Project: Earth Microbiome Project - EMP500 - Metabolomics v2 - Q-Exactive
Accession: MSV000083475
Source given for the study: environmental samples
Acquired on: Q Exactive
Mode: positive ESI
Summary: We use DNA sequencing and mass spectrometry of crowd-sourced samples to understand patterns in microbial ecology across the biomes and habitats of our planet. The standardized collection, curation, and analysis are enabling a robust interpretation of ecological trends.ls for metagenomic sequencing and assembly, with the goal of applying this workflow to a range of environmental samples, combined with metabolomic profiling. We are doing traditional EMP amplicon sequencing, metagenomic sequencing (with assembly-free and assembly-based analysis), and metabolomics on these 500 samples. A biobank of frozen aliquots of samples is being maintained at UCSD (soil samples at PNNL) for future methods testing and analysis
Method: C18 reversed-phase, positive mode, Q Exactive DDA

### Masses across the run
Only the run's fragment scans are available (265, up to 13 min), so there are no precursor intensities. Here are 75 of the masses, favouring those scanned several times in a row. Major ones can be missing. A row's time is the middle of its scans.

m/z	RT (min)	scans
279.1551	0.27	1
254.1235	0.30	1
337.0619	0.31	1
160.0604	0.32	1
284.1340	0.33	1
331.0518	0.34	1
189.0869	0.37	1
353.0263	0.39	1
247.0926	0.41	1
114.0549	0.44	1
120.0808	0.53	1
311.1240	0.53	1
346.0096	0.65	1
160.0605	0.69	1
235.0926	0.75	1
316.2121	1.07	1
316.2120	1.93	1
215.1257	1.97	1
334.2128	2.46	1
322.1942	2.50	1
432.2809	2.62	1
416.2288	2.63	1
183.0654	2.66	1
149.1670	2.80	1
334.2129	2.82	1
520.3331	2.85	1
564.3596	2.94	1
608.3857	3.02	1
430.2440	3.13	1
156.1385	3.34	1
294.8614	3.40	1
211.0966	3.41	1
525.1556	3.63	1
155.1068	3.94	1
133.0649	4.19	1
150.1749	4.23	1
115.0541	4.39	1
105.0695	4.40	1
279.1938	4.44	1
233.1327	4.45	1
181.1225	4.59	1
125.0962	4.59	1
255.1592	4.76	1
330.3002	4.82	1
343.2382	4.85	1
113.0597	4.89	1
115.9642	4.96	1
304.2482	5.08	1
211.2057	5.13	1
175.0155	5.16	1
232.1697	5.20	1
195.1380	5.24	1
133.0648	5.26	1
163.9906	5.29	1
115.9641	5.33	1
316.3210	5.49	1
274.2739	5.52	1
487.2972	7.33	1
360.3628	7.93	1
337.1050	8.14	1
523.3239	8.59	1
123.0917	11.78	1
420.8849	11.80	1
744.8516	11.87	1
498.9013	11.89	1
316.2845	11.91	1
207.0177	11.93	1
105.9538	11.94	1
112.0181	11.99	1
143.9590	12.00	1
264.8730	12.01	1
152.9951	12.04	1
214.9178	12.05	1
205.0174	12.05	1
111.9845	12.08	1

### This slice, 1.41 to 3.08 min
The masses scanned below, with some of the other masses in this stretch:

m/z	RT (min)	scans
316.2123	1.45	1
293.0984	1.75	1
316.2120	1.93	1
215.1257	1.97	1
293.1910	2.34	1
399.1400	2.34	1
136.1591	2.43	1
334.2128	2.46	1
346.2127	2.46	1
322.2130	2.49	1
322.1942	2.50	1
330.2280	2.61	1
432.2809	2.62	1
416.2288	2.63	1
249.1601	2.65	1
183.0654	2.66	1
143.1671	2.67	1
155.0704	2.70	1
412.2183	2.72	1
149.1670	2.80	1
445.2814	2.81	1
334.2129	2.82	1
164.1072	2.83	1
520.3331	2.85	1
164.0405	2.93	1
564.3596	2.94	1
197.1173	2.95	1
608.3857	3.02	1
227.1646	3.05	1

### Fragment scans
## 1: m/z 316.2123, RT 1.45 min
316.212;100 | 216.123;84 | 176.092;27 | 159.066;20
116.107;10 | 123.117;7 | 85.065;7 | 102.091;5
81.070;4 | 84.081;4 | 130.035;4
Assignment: [M+H]+ of C16H29NO5; best candidate, uncertain: COC(=O)CCC(=O)OCCN1C(C)(C)CC(O)CC1(C)C. Estimated probability 0.65.
Fragment ions:
m/z 316.212 C16H30NO5+ (precursor)
m/z 216.123 C10H18NO4+
m/z 176.092 C7H14NO4+
m/z 159.066 C7H11O4+
m/z 123.117 C9H15+
m/z 116.107 C6H14NO+
m/z 102.091 C5H12NO+
m/z 85.065 C5H9O+
m/z 84.081 C5H10N+
m/z 81.070 C6H9+
Candidates for C16H29NO5 [M+H]+, with the chance of each:
COC(=O)CCC(=O)OCCN1C(C)(C)CC(O)CC1(C)C 0.65
C=C(CC(=O)OC)OOCCN1C(C)(C)CC(O)CC1(C)C 0.06
COC(=O)CCC(=O)OCCN1C(C)(C)CCC(O)C1(C)C 0.03
none of these 0.26

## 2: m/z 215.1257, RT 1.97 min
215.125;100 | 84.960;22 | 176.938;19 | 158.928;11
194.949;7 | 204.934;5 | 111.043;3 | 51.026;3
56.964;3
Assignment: Reads as inorganic or metal-containing ion. Estimated probability 0.80.

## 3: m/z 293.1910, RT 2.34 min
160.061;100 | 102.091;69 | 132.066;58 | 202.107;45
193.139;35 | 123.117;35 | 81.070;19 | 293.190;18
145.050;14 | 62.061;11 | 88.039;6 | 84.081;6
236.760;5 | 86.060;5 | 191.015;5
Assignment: Small ions: 132.066 C5H10NO3+, 123.117 C9H15+, 102.091 C5H12NO+, 88.039 C3H6NO2+, 86.060 C4H8NO+, 84.081 C5H10N+, 81.070 C6H9+, 62.061 C2H8NO+.

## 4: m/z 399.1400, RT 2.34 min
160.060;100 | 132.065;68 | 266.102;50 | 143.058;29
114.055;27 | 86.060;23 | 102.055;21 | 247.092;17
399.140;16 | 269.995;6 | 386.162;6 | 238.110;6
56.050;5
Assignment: Ion C17H23N2O9+, likely [M+H]+ of C17H22N2O9; structure open. Estimated probability 0.96.
Fragment ions:
m/z 399.140 C17H23N2O9+ (precursor)
m/z 266.102 C13H16NO5+
m/z 247.092 C9H15N2O6+
m/z 160.060 C6H10NO4+
m/z 132.065 C5H10NO3+
m/z 114.055 C5H8NO2+
m/z 102.055 C4H8NO2+
m/z 86.060 C4H8NO+
m/z 56.050 C3H6N+
Candidates for C17H22N2O9 [M+H]+, with the chance of each:
COc1ccc(OC(=O)CN(CCN(CC(=O)O)CC(=O)O)CC(=O)O)cc1 (in silico) 0.14
O=C(O)CN(CCN(CC(=O)O)C(Cc1ccc(O)cc1)C(=O)O)CC(=O)O 0.09
none of these 0.77

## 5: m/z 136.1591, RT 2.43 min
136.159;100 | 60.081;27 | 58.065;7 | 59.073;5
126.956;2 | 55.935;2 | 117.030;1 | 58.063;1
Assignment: No annotation.

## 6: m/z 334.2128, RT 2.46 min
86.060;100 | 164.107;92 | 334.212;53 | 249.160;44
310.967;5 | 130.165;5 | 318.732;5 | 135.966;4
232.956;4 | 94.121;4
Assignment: Ion C18H28N3O3+, likely [M+H]+ of C18H27N3O3; structure open. Estimated probability 0.81.
Fragment ions:
m/z 334.212 C18H28N3O3+ (precursor)
m/z 249.160 C14H21N2O2+ (loss of C4H7NO)
m/z 164.107 C10H14NO+
m/z 86.060 C4H8NO+

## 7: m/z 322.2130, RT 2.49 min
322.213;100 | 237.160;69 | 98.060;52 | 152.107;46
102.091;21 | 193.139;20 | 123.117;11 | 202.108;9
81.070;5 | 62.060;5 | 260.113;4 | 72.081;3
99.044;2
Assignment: Ion formula probably C17H28N3O3+. Estimated probability 0.78.
Fragment ions:
m/z 322.213 C17H28N3O3+ (precursor)
m/z 237.160 C13H21N2O2+ (loss of C4H7NO)
m/z 152.107 C9H14NO+
m/z 123.117 C9H15+
m/z 102.091 C5H12NO+
m/z 98.060 C5H8NO+
m/z 81.070 C6H9+
m/z 72.081 C4H10N+
m/z 62.060 C2H8NO+

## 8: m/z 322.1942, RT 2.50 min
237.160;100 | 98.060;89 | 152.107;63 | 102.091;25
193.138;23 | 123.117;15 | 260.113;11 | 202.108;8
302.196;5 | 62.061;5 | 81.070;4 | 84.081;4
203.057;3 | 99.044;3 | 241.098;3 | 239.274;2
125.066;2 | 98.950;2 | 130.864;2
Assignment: Small ions: 152.107 C9H14NO+, 123.117 C9H15+, 102.091 C5H12NO+, 98.060 C5H8NO+.

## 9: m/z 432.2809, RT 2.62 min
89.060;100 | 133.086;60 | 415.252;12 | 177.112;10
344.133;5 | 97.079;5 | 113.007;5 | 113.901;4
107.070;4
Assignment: Likely Nonaethylene glycol, OCCOCCOCCOCCOCCOCCOCCOCCOCCO (C18H38O10, [M+NH4]+). Estimated probability 0.86.
Fragment ions:
m/z 177.112 C8H17O4+
m/z 133.086 C6H13O3+
m/z 107.070 C4H11O3+
m/z 89.060 C4H9O2+
Candidates for C18H38O10 [M+NH4]+, with the chance of each:
Nonaethylene glycol, OCCOCCOCCOCCOCCOCCOCCOCCOCCO 0.86
none of these 0.14

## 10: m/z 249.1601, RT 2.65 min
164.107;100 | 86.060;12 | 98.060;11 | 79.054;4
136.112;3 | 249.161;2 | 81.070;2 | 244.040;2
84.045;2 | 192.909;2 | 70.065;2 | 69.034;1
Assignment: Ion C14H21N2O2+, likely [M+H]+ of C14H20N2O2; structure open. Estimated probability 0.84.
Fragment ions:
m/z 249.161 C14H21N2O2+ (precursor)
m/z 164.107 C10H14NO+ (loss of C4H7NO)
m/z 98.060 C5H8NO+
m/z 86.060 C4H8NO+
m/z 79.054 C6H7+

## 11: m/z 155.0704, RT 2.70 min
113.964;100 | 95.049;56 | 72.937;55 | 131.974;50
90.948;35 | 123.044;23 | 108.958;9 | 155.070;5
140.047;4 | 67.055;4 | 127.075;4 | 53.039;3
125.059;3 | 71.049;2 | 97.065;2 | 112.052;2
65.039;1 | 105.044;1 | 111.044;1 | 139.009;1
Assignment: The ion is C8H11O3+. May be an in-source fragment. Much of the strong signal is not assigned to this ion.

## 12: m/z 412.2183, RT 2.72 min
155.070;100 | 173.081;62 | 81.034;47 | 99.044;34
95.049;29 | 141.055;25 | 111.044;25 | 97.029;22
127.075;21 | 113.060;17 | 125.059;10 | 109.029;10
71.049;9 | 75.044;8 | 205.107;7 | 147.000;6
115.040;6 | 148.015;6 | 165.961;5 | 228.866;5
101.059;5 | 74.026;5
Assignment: Ion C17H34NO10+, likely [M+NH4]+ of C17H30O10; structure open. Estimated probability 0.86.
Fragment ions:
m/z 205.107 C9H17O5+
m/z 173.081 C8H13O4+
m/z 165.961 C2NO8+
m/z 155.070 C8H11O3+
m/z 141.055 C7H9O3+
m/z 127.075 C7H11O2+
m/z 125.059 C7H9O2+
m/z 115.040 C5H7O3+
m/z 113.060 C6H9O2+
m/z 111.044 C6H7O2+
m/z 109.029 C6H5O2+
m/z 101.059 C5H9O2+
m/z 99.044 C5H7O2+
m/z 97.029 C5H5O2+
m/z 95.049 C6H7O+
m/z 81.034 C5H5O+
m/z 75.044 C3H7O2+
m/z 71.049 C4H7O+

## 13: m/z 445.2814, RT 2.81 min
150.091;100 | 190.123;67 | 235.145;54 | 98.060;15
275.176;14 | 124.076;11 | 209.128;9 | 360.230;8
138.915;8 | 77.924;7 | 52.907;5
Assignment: Tentative formulas, best first: C24H37N4O4+ 0.62. The first would be C24H36N4O4 as [M+H]+. Assuming C24H37N4O4+: assigned product ions: 275.176 C16H23N2O2+, 235.145 C13H19N2O2+, 209.128 C11H17N2O2+, 190.123 C12H16NO+, 150.091 C9H12NO+, 124.076 C7H10NO+, 98.060 C5H8NO+.

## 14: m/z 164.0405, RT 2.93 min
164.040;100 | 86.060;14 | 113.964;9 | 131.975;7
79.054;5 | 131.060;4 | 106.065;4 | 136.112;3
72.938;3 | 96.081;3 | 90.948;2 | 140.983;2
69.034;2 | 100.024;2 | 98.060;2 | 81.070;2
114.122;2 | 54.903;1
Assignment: Neutral losses: CH2O2 + H2O to 100.024. Small ions: 131.060 C8H7N2+.

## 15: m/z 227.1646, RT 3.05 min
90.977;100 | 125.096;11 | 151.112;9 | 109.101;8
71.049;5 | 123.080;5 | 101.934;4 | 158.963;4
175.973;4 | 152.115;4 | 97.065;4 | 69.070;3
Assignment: The ion is C13H23O3+. A better scan would help confirm this. Much of the strong signal is not assigned to this ion.

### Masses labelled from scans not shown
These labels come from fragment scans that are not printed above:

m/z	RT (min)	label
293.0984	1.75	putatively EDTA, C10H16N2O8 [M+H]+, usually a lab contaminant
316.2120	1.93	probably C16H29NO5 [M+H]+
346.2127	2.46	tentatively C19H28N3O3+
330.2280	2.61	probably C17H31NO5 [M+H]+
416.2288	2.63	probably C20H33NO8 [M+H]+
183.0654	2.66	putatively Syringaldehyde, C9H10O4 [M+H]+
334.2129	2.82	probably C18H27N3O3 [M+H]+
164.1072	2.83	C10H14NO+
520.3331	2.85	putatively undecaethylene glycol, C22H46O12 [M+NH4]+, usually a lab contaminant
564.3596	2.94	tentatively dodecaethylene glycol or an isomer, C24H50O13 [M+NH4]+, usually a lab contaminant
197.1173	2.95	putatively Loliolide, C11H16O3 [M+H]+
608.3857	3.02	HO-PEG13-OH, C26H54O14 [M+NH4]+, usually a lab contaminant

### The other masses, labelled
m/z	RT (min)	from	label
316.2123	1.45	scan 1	tentatively COC(=O)CCC(=O)OCCN1C(C)(C)CC(O)CC1(C)C, C16H29NO5 [M+H]+, usually a lab contaminant
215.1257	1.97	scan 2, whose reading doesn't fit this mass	no label
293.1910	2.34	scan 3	no label
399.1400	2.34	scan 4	probably C17H22N2O9 [M+H]+
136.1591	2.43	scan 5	no label
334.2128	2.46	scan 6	probably C18H27N3O3 [M+H]+
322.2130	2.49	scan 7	tentatively C17H28N3O3+
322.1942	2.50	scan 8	no label
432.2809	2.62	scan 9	likely Nonaethylene glycol, C18H38O10 [M+NH4]+, usually a lab contaminant
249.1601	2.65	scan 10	probably C14H20N2O2 [M+H]+
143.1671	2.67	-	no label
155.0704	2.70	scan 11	probably C8H11O3+ (the spectrum may be mixed)
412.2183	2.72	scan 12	probably C17H30O10 [M+NH4]+
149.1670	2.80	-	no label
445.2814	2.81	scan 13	no label
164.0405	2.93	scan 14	no label
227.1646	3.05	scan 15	probably C13H23O3+ (the spectrum may be mixed)